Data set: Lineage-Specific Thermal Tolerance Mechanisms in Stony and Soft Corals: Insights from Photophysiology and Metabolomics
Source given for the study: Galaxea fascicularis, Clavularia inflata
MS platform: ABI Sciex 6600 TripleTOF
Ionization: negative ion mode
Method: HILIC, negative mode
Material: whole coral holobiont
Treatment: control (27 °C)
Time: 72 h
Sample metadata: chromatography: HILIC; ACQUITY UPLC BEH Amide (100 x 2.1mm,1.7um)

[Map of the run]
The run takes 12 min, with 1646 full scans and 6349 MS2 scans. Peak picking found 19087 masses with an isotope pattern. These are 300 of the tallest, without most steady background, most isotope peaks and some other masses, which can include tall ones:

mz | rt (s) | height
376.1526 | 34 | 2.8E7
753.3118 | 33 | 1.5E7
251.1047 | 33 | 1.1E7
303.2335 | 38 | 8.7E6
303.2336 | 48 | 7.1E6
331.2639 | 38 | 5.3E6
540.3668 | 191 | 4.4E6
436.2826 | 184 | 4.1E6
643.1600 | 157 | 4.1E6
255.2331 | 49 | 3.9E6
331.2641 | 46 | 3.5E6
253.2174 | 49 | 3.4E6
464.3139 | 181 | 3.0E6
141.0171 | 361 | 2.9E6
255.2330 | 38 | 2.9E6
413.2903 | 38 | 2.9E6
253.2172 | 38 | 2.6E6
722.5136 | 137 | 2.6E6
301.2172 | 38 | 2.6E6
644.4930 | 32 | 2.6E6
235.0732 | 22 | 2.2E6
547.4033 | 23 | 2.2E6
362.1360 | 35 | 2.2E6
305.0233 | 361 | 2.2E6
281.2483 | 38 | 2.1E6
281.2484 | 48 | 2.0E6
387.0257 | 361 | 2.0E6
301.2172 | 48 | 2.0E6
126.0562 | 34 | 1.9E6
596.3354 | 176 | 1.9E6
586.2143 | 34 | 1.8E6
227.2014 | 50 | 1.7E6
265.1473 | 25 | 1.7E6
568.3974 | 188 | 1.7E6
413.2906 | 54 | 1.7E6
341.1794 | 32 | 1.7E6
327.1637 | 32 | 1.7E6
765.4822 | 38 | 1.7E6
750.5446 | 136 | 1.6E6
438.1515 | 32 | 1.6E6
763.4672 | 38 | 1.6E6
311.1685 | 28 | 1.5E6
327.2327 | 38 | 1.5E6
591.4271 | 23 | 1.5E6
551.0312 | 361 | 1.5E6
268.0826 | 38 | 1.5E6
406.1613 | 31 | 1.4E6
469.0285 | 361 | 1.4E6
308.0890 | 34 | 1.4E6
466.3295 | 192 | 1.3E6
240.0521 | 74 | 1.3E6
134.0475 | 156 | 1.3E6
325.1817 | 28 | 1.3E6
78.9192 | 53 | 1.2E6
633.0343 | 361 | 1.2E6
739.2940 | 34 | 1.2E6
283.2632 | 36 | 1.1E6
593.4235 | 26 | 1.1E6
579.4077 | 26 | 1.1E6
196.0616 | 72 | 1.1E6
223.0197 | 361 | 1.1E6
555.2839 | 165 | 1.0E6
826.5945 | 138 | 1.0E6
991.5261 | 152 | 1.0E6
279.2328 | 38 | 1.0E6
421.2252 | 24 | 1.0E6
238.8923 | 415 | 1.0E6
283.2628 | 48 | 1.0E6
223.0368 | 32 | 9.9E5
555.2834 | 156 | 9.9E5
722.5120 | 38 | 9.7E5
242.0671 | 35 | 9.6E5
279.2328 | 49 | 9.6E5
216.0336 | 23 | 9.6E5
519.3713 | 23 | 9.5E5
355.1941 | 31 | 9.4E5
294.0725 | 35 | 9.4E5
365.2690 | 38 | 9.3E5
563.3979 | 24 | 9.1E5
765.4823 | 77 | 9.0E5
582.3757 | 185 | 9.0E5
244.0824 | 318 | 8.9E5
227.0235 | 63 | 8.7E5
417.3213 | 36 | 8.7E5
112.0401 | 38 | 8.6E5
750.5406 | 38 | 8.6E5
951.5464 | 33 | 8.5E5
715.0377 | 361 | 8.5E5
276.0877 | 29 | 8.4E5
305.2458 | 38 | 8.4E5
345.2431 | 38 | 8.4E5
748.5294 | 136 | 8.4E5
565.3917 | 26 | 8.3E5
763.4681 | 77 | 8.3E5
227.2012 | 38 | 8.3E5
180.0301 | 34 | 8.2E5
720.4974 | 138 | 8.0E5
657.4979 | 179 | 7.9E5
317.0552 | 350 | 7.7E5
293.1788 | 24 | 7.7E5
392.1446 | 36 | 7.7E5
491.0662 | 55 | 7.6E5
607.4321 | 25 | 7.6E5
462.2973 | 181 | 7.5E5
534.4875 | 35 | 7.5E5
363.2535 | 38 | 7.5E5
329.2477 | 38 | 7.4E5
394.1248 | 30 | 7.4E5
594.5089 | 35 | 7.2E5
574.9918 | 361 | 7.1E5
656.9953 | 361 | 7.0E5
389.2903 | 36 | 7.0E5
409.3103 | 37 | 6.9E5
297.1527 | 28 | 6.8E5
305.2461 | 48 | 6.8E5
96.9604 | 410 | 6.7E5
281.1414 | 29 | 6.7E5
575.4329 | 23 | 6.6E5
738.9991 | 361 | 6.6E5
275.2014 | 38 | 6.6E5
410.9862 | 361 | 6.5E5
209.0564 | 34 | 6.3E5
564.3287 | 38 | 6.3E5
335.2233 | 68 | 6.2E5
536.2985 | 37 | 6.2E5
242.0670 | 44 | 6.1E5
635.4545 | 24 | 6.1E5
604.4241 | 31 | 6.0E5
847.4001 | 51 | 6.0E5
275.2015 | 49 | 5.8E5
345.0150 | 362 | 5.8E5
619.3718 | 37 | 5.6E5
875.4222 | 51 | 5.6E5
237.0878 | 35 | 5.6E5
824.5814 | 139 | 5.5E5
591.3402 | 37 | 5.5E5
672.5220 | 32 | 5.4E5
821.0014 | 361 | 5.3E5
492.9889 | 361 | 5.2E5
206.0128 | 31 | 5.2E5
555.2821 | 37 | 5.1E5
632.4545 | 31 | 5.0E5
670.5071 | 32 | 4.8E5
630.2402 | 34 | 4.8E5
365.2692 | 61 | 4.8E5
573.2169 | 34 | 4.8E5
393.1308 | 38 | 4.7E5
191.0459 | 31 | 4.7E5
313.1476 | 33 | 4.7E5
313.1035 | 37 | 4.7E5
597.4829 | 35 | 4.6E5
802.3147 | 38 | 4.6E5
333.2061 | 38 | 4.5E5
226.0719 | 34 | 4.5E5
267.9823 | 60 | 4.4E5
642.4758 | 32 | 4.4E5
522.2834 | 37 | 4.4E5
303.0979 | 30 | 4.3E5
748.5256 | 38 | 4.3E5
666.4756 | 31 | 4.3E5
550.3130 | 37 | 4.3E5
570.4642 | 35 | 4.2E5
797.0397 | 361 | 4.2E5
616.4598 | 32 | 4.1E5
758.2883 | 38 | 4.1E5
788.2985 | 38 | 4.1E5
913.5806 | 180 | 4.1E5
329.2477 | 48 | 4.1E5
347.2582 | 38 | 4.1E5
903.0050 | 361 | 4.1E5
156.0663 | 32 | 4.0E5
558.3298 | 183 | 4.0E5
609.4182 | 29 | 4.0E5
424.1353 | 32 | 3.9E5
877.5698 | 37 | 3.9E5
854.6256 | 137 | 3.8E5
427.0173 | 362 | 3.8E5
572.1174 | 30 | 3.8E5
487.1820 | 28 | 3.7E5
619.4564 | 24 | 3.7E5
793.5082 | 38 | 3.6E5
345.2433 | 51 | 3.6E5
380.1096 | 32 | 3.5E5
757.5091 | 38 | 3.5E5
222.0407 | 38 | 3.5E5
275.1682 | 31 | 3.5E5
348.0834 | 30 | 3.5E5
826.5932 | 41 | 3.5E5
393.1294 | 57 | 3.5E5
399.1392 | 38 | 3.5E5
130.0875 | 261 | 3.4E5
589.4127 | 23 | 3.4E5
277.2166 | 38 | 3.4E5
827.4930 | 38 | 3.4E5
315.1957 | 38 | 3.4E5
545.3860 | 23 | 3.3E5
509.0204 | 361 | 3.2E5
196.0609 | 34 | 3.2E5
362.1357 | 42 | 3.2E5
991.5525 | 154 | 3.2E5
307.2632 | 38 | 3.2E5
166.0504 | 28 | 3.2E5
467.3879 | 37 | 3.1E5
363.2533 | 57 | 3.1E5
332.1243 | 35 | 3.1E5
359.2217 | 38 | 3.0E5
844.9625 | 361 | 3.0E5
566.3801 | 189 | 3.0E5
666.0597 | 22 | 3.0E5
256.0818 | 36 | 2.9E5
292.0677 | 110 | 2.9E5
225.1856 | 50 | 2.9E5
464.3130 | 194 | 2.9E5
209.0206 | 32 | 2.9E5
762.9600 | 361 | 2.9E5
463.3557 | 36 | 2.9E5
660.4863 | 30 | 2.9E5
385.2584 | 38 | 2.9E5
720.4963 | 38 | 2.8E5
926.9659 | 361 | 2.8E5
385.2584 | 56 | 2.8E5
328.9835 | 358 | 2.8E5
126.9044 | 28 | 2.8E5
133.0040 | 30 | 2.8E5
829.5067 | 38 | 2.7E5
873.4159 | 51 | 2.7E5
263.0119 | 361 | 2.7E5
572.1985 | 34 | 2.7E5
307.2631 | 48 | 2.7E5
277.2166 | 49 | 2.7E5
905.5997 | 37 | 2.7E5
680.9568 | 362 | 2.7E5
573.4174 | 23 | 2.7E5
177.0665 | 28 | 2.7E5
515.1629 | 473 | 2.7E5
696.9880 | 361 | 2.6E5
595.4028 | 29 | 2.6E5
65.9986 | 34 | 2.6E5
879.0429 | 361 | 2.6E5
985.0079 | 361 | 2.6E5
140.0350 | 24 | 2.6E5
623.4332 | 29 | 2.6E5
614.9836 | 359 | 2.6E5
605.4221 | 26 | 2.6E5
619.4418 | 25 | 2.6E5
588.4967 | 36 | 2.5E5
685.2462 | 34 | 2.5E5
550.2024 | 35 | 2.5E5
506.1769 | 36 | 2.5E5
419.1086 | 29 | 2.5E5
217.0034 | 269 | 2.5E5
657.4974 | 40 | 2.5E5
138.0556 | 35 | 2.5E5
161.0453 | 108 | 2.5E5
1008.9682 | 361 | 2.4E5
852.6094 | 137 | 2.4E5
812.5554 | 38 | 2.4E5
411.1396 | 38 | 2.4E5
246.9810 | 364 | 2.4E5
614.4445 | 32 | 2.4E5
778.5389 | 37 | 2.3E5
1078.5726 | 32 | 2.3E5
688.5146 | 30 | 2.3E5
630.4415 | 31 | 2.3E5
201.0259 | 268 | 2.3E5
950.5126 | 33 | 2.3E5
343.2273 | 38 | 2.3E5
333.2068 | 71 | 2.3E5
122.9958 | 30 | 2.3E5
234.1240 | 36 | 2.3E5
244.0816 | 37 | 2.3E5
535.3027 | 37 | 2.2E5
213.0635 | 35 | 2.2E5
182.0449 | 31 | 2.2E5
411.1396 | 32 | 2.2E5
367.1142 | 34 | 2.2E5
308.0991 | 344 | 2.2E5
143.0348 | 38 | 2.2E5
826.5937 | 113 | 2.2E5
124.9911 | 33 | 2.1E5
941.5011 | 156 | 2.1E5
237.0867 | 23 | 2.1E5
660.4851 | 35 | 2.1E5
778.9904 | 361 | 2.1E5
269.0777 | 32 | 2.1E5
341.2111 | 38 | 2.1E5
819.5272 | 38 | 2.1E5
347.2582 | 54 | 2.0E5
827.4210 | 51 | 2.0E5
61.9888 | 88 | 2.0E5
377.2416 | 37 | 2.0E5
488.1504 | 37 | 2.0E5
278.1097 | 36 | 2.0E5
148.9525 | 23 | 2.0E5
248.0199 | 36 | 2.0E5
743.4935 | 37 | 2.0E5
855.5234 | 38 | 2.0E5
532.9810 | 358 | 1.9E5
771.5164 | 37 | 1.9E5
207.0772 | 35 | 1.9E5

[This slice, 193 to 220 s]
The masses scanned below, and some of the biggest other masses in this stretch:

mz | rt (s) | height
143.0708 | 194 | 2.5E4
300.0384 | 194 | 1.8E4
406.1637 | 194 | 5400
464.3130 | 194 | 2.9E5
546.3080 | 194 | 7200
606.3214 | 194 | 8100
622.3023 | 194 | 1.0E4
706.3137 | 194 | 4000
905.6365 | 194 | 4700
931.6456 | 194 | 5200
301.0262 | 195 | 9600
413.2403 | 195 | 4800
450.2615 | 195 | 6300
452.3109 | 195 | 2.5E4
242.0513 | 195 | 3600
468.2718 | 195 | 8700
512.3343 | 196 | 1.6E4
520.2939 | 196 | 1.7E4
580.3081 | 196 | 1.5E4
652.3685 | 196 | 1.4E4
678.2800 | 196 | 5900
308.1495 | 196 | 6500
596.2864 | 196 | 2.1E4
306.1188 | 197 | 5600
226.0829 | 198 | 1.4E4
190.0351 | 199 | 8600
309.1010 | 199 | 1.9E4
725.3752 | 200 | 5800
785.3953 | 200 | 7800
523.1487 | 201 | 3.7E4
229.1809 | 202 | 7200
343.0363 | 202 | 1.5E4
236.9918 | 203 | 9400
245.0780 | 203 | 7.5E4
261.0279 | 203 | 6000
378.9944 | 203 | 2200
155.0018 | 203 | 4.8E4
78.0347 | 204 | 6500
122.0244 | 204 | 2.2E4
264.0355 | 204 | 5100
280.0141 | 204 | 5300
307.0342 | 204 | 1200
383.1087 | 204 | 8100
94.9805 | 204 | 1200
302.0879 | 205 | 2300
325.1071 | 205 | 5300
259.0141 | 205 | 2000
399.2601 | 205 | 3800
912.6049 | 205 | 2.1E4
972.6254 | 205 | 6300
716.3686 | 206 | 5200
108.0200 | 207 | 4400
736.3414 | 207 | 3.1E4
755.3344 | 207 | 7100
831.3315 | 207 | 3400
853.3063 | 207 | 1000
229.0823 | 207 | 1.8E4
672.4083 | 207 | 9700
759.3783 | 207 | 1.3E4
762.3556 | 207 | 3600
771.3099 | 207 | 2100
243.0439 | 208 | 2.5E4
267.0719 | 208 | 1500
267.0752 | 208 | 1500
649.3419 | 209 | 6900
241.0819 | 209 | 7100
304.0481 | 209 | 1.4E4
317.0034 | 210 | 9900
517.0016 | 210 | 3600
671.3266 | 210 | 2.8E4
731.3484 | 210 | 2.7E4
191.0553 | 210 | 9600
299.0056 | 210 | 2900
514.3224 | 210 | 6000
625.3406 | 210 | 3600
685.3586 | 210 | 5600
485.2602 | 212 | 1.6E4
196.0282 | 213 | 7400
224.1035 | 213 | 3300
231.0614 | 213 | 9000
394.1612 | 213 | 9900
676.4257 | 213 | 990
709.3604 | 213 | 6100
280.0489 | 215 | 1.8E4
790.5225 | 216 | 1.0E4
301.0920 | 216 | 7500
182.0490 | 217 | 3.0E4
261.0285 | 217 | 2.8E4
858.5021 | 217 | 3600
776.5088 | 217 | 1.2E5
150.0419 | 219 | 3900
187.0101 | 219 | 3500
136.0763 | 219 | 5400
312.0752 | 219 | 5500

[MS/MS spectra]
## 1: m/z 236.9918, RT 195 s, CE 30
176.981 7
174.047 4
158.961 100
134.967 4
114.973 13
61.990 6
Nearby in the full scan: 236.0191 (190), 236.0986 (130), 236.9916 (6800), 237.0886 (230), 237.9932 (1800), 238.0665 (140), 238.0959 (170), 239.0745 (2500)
Reads as inorganic or metal-containing ion.

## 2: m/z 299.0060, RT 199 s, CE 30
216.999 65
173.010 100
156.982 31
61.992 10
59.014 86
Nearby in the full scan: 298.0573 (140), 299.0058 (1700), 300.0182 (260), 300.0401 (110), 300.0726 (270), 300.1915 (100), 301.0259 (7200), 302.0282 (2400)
Formula candidates: C11H8ClN2O6- 0.12. By mass alone: 59.014 C2H3O2-.

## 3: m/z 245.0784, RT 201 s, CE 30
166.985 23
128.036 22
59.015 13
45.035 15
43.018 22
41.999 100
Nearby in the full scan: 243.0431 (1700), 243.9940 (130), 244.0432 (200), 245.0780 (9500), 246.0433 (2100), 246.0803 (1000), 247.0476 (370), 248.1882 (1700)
C9H13N2O6-; most likely C9H14N2O6 as [M-H]-. No structure assigned. Likely class: Carboxylic acids and derivatives.
Assigned peaks:
- 128.036 C5H6NO3-
- 59.015 C2H3O2-
- 45.035 C2H5O-
- 43.018 C2H3O-
- 41.999 CNO-
Chance of each structure for C9H14N2O6 [M-H]-:
- CCOC(=O)C(=O)NC(CCC(N)=O)C(=O)O (in silico), p=0.19
- none of these, p=0.81

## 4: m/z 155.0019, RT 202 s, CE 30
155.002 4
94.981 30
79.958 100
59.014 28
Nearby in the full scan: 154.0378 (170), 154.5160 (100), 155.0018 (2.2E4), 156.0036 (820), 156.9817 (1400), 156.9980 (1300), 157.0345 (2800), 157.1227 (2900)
Composition C3H7O5S-; not identified further. Likely class: Organic sulfonic acids and derivatives.
Assigned peaks:
- 155.002 precursor
- 94.981 CH3O3S- (loss of C2H4O2)
- 59.014 C2H3O2- (loss of CH4O3S)

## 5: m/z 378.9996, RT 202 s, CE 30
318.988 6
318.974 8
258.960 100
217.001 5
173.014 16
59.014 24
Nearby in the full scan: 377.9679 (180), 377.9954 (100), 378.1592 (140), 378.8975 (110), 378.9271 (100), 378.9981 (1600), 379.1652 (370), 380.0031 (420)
Reads as inorganic or metal-containing ion.

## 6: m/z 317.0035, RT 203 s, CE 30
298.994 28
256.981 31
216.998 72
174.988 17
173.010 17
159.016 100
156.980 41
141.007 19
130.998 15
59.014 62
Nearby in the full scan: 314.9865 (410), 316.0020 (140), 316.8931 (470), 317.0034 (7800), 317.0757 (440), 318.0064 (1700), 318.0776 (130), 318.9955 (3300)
Mass differences fit H2O to 298.994, C2H4O2 to 256.981. By mass alone: 59.014 C2H3O2-.

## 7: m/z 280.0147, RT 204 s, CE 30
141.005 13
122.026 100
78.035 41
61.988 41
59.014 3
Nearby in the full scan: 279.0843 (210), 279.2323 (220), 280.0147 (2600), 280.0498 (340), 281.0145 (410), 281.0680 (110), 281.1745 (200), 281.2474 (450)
Formula candidates: C10H12Cl2NO4- 0.47; C9H12ClNO5P- 0.09.

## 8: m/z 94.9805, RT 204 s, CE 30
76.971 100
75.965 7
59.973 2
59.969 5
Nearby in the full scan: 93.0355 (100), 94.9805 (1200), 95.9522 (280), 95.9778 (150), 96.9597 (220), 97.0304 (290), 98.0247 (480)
Best ion formula, uncertain: CH3O3S-. This ion alone may not settle the call.
Assigned peaks:
- 76.971 CHO2S- (loss of H2O)

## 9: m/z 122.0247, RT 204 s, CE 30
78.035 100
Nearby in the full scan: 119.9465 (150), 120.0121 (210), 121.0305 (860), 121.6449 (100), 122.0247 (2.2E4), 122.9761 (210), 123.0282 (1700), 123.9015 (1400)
Tentatively nicotinic acid, O=C(O)c1cccnc1 (C6H5NO2, [M-H]-).
Assigned peaks:
- 78.035 C5H4N- (loss of CO2)
Chance of each structure for C6H5NO2 [M-H]-:
- nicotinic acid, O=C(O)c1cccnc1, p=0.52
- Isonicotinic acid, O=C(O)c1ccncc1, p=0.16
- 5-cyanopent-2-ynoic acid, N#CCCC#CC(=O)O, p=0.05
- none of these, p=0.27

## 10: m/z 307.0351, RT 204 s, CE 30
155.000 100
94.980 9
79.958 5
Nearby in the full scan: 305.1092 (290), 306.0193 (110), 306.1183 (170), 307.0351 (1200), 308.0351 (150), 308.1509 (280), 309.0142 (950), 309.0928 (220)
Best ion formula, uncertain: C7H15O11S-. This ion alone may not settle the call.
Assigned peaks:
- 155.000 C3H7O5S-
- 94.980 CH3O3S-

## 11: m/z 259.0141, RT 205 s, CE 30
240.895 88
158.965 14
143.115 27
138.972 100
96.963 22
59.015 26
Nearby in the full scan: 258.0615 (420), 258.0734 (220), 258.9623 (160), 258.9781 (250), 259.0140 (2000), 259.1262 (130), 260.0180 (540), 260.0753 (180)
Mass differences fit C6H10O5 to 96.963. By mass alone: 59.015 C2H3O2-.

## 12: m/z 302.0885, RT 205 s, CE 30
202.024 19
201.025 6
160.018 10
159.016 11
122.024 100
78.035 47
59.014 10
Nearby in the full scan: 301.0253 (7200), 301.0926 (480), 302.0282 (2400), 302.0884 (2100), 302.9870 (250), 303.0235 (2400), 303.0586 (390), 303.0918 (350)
Best ion formula, uncertain: C12H16NO8-. The spectrum may be mixed.
Assigned peaks:
- 122.024 C6H4NO2-
- 78.035 C5H4N-
- 59.014 C2H3O2-
Chance of each structure for C12H17NO8 [M-H]-:
- O=C(OC(O)C(O)C(O)C(O)C(O)CO)c1cccnc1, p=0.43
- none of these, p=0.57

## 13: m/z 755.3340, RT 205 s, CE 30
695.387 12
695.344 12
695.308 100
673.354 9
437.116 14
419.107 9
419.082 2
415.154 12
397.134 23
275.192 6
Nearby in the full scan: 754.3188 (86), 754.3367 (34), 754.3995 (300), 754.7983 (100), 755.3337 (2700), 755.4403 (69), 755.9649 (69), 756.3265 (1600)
Formula candidates: C44H52O9P- 0.11.

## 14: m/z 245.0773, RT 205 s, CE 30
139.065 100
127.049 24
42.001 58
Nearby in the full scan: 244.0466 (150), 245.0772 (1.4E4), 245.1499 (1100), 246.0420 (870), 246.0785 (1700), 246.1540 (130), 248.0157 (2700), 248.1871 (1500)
C9H13N2O6-; most likely C9H14N2O6 as [M-H]-. No structure assigned. Likely class: Carboxylic acids and derivatives. This scan alone may not settle the call.
Chance of each structure for C9H14N2O6 [M-H]-:
- CCOC(=O)C(=O)NC(CCC(N)=O)C(=O)O (in silico), p=0.15
- none of these, p=0.85

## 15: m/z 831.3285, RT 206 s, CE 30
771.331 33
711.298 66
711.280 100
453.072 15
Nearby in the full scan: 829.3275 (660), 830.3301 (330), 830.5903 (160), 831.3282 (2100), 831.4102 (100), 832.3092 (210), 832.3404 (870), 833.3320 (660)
Best ion formula, uncertain: C38H55O20-. This scan alone may not settle the call.
Assigned peaks:
- 711.280 C34H47O16-

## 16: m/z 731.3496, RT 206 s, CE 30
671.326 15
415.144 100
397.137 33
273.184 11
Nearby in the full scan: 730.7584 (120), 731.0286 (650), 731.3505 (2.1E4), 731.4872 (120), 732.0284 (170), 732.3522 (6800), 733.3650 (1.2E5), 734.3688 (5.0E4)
Best ion formula, uncertain: C35H55O16-.
Assigned peaks:
- 671.326 C33H51O14- (loss of C2H4O2)
- 415.144 C15H27O13-
- 397.137 C15H25O12-
- 273.184 C18H25O2-

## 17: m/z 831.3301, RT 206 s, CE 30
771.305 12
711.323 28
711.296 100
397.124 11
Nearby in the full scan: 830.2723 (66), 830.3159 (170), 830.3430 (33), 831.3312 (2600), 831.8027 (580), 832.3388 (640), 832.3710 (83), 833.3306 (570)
Best ion formula, uncertain: C38H55O20-. This scan alone may not settle the call. Some main peaks are unassigned, so the spectrum may be mixed.

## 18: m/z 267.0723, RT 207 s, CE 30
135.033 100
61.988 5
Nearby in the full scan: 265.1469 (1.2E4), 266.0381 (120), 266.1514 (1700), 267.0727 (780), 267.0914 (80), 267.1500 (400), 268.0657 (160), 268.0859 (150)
Composition C10H11N4O5-; not identified further.

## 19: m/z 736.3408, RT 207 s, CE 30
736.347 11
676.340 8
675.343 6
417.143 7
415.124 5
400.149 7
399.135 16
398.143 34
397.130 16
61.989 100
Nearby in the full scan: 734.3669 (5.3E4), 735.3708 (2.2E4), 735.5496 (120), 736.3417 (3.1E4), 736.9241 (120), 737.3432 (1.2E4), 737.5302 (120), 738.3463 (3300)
Formula candidates: C33H54NO17- 0.61. Assuming C33H54NO17-: assigned product ions: 417.143 C18H25O11-, 415.124 C18H23O11-, 399.135 C29H19O2-.

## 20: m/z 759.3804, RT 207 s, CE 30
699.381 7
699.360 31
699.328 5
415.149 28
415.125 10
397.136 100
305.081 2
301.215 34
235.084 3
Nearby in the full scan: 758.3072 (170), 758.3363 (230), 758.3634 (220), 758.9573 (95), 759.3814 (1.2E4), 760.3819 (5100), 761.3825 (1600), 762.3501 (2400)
Formula candidates: C37H59O16- 0.74. If right, neutral C37H60O16, [M-H]-. Assuming C37H59O16-: assigned product ions: 699.360 C35H55O14-, 699.328 C34H51O15-, 415.149 C33H19-, 415.125 C18H23O11-, 397.136 C15H25O12-, 301.215 C20H29O2-. Mass differences fit C2H4O2 to 699.360.

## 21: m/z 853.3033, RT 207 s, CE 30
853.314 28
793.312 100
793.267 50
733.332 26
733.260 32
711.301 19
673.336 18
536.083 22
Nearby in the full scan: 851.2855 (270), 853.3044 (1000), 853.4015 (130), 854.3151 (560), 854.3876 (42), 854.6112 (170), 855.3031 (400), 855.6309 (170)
Best ion formula, uncertain: C38H54NaO20-. This ion alone may not settle the call.

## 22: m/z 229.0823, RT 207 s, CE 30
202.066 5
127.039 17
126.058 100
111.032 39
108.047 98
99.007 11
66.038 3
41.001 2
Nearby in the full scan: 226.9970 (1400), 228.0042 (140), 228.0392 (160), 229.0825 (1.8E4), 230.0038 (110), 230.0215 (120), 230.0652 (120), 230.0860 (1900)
Best ion formula, uncertain: C9H13N2O5-. This scan alone may not settle the call. Some main peaks are unassigned, so the spectrum may be mixed.

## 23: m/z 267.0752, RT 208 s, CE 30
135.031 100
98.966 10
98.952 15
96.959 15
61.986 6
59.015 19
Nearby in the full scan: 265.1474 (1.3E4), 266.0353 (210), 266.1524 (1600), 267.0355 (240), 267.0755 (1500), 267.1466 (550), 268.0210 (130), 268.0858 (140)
[M-H]- of C10H12N4O5, probably Inosine, O=c1nc[nH]c2c1ncn2C1OC(CO)C(O)C1O. Likely class: Purine nucleosides.
Assigned peaks:
- 135.031 C5H3N4O- (piece *n1cnc2c(=O)nc[nH]c21)
- 59.015 C2H3O2-
Chance of each structure for C10H12N4O5 [M-H]-:
- Inosine, O=c1nc[nH]c2c1ncn2C1OC(CO)C(O)C1O, p=0.76
- Allopurinol riboside, OCC1OC(n2ncc3c(O)ncnc32)C(O)C1O, p=0.07
- 2-(hydroxymethyl)-5-(7H-purin-6-yloxy)oxolane-3,4-diol, OCC1OC(Oc2ncnc3nc[nH]c23)C(O)C1O, p=0.03
- none of these, p=0.14

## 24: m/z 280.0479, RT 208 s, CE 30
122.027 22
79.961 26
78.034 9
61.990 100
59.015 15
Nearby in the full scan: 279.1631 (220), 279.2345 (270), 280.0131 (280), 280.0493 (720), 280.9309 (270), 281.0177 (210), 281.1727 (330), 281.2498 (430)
Best ion formula, uncertain: C9H14NO7S-. This scan alone may not settle the call. Some main peaks are unassigned, so the spectrum may be mixed.

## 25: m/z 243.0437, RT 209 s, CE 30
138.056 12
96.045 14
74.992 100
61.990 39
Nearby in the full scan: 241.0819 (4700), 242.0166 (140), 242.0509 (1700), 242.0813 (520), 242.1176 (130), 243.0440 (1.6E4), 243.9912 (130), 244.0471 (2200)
Best ion formula, uncertain: C9H11N2O4S-.
Assigned peaks:
- 138.056 C7H8NO2-
- 96.045 C5H6NO-
- 74.992 C2H3OS-

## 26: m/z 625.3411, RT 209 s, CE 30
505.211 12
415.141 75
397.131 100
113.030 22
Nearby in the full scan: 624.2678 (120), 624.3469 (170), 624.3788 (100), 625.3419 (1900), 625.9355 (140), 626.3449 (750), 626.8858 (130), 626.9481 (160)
Best ion formula, uncertain: C29H53O14-. This scan alone may not settle the call.
Assigned peaks:
- 415.141 C15H27O13-
- 397.131 C15H25O12-

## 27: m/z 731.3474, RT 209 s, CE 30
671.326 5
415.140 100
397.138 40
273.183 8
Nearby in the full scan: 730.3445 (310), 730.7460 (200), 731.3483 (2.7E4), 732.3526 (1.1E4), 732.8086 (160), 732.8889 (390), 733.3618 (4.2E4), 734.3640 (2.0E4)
Best ion formula, uncertain: C35H55O16-. Some main peaks are unassigned, so the spectrum may be mixed.

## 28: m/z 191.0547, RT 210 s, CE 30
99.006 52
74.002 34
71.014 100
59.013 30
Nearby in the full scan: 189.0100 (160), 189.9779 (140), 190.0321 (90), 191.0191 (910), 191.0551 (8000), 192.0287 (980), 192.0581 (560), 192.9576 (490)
C7H11O6-; most likely C7H12O6 as [M-H]-. No structure assigned.
Assigned peaks:
- 71.014 C3H3O2-
- 59.013 C2H3O2-
Chance of each structure for C7H12O6 [M-H]-:
- 4,5-dihydroxy-6-(hydroxymethyl)-2-methoxyoxan-3-one, COC1OC(CO)C(O)C(O)C1=O, p=0.28
- 4,5-dihydroxy-2-(hydroxymethyl)-6-methoxyoxan-3-one, COC1OC(CO)C(=O)C(O)C1O, p=0.09
- 3,5-dihydroxy-2-(hydroxymethyl)-6-methoxyoxan-4-one, COC1OC(CO)C(O)C(=O)C1O (in silico), p=0.03
- none of these, p=0.60

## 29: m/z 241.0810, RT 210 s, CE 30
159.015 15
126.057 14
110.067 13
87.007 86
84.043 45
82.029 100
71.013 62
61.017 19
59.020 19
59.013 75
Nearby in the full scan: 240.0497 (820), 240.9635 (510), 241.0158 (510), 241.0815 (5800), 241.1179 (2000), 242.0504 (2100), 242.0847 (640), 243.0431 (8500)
Formula candidates: C10H13N2O5- 0.37. Mass differences fit C6H12O6 to 61.017. By mass alone: 87.007 C3H3O3-, 71.013 C3H3O2-, 59.013 C2H3O2-.

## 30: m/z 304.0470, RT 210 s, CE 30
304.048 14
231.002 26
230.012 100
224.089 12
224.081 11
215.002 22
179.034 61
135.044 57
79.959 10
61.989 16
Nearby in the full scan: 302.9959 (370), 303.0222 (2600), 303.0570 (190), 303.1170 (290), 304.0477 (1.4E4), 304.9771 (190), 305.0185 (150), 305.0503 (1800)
Mass differences fit SO3 to 224.089, HPO3 to 224.081.

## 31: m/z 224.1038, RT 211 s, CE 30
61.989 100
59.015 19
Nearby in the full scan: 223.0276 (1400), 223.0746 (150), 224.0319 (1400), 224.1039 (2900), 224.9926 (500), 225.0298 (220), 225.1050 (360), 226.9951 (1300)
Best ion formula, uncertain: C10H14N3O3-.
Assigned peaks:
- 59.015 C2H3O2-

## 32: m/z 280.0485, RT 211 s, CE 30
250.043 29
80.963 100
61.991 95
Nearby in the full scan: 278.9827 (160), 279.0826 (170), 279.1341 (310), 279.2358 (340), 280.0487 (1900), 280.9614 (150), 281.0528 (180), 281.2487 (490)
Best ion formula, uncertain: C9H14NO7S-. This scan alone may not settle the call. Some main peaks are unassigned, so the spectrum may be mixed.

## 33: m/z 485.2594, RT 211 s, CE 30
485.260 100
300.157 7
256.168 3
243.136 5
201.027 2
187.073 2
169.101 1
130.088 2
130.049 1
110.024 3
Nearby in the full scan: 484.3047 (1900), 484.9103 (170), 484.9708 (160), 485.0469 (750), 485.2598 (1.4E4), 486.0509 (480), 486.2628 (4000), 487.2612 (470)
Formula candidates: C22H37N4O8- 0.11.

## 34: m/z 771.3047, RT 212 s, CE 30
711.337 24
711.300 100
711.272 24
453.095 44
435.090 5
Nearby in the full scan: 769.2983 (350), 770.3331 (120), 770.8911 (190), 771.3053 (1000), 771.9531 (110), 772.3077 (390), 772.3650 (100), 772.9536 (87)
Appears at about the same time as scan 17, whose fragments include this mass, so it may be a piece formed before the scan. Going by this scan only: Best ion formula, uncertain: C36H51O18-. This ion alone may not settle the call. Some main peaks are unassigned, so the spectrum may be mixed.

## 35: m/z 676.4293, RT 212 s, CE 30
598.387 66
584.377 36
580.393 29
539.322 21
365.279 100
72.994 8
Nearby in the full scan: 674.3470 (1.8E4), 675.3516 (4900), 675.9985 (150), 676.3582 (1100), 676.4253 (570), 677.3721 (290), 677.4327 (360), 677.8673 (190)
Mass differences fit C6H6 to 598.387. By mass alone: 72.994 C2HO3-. The spectrum may be mixed.

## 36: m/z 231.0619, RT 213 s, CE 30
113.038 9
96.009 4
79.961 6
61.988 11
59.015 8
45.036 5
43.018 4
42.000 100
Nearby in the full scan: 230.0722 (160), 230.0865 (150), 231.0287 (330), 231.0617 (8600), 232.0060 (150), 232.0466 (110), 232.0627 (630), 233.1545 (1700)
Best ion formula, uncertain: C8H11N2O6-. Likely class: Carboxylic acids and derivatives.
Assigned peaks:
- 59.015 C2H3O2-
- 45.036 C2H5O-
- 42.000 CNO-

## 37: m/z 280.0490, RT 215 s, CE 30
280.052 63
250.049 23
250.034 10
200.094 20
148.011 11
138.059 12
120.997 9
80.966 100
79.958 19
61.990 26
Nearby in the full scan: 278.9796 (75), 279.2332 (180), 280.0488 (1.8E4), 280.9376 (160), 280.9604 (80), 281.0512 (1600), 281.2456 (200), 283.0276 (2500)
Formula candidates: C9H14NO7S- 0.73. Assuming C9H14NO7S-: peaks explained: 200.094 C9H14NO4-, 120.997 C3H5O3S-, 80.966 HO3S-.

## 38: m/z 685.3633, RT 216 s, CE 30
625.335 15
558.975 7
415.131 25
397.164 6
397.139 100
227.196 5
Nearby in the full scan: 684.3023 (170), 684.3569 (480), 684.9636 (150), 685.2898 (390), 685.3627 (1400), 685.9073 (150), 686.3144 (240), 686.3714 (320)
Best ion formula, uncertain: C31H57O16-. This ion alone may not settle the call. Some main peaks are unassigned, so the spectrum may be mixed.

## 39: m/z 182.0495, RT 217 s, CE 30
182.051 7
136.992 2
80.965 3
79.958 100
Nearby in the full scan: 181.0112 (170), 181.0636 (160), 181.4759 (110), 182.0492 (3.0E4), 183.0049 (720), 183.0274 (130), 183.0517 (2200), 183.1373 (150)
C5H12NO4S-; most likely C5H13NO4S as [M-H]-. No structure assigned. Likely class: Organic sulfonic acids and derivatives.
Chance of each structure for C5H13NO4S [M-H]-:
- CN(C)C(O)CCS(=O)(=O)O (in silico), p=0.14
- none of these, p=0.86

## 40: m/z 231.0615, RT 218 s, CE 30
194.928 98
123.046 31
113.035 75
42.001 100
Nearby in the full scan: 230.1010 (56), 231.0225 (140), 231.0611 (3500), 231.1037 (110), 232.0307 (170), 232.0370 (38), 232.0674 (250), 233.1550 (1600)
Best ion formula, uncertain: C8H11N2O6-. This scan alone may not settle the call. Some main peaks are unassigned, so the spectrum may be mixed.

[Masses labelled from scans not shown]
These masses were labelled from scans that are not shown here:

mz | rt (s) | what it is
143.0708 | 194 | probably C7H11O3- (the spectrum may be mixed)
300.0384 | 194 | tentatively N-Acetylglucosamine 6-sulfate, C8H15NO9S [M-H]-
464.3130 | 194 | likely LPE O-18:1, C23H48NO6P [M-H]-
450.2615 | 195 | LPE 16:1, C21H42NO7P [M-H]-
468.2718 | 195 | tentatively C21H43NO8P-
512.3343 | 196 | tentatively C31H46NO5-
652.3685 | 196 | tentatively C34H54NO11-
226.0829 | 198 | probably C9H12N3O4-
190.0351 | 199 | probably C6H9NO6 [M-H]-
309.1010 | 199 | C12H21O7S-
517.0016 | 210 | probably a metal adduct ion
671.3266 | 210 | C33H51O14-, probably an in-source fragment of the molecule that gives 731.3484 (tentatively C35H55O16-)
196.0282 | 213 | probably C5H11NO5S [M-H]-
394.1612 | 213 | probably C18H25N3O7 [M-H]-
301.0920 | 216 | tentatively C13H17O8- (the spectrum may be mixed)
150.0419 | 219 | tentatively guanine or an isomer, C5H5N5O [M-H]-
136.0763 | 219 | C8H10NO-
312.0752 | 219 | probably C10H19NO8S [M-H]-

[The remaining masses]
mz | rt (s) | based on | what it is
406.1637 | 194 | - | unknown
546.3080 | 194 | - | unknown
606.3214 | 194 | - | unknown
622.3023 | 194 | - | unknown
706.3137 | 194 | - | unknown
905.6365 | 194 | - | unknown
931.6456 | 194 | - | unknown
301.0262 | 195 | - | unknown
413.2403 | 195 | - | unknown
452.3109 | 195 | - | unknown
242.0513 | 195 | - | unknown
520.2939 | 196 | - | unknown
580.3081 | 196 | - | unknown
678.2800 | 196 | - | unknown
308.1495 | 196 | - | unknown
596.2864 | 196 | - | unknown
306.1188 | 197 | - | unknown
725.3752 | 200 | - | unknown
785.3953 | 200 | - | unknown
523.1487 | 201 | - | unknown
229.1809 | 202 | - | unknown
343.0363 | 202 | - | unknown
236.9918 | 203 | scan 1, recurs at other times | probably an inorganic or metal-containing ion (perhaps background, or a peak's tail)
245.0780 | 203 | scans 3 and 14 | probably C9H14N2O6 [M-H]-
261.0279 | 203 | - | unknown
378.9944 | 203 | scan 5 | probably an inorganic or metal-containing ion
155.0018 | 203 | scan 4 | C3H7O5S-
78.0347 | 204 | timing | probably an in-source fragment of the molecule that gives 122.0244 (tentatively nicotinic acid)
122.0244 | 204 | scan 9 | tentatively nicotinic acid, C6H5NO2 [M-H]-
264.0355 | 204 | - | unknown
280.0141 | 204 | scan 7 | unknown
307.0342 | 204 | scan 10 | tentatively C7H15O11S-
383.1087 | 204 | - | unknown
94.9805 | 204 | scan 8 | tentatively CH3O3S-
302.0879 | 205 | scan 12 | tentatively C12H16NO8- (the spectrum may be mixed)
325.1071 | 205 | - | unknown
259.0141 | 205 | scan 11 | unknown
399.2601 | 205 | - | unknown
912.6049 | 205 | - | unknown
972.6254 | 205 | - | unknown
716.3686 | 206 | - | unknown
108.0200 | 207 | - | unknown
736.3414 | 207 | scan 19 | unknown
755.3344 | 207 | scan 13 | unknown
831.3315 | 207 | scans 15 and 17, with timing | probably [M+CH3COO]- of the molecule that gives 771.3099 (tentatively C36H52O18)
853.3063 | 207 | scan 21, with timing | probably [M-H+CH3COONa]- of the molecule that gives 771.3099 (tentatively C36H52O18)
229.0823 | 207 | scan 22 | tentatively C9H13N2O5- (the spectrum may be mixed)
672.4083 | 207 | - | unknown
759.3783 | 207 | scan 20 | unknown
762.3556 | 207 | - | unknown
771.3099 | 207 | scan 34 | tentatively C36H51O18- (the spectrum may be mixed), which with 831.3315 and 853.3063 fits [M-H]- of C36H52O18
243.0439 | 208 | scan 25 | tentatively C9H11N2O4S-
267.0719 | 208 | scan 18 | C10H11N4O5-
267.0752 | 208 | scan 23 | likely Inosine, C10H12N4O5 [M-H]-
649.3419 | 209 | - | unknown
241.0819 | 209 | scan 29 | unknown
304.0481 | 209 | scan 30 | unknown
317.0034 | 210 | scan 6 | unknown
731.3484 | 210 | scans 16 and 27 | tentatively C35H55O16-
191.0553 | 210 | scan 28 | probably C7H12O6 [M-H]-
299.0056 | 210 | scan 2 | unknown
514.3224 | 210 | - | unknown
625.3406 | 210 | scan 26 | tentatively C29H53O14-
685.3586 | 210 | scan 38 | tentatively C31H57O16- (the spectrum may be mixed)
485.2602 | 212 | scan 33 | unknown
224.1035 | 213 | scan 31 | tentatively C10H14N3O3-
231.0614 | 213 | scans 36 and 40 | tentatively C8H11N2O6-
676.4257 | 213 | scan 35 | unknown
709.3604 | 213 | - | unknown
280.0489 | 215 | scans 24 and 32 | tentatively C9H14NO7S- (the spectrum may be mixed)
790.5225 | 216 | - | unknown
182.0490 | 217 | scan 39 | probably C5H13NO4S [M-H]-
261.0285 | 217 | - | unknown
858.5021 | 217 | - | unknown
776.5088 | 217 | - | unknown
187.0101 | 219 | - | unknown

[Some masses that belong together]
- At 204 s, 2 masses probably come from one molecule, tentatively nicotinic acid (C6H5NO2): 122.0244 [M-H]- and 78.0347 fragment.
- At 207 s, 3 masses probably come from one molecule, C36H52O18: 771.3099 [M-H]-, 831.3315 [M+CH3COO]- and 853.3063 [M-H+CH3COONa]-.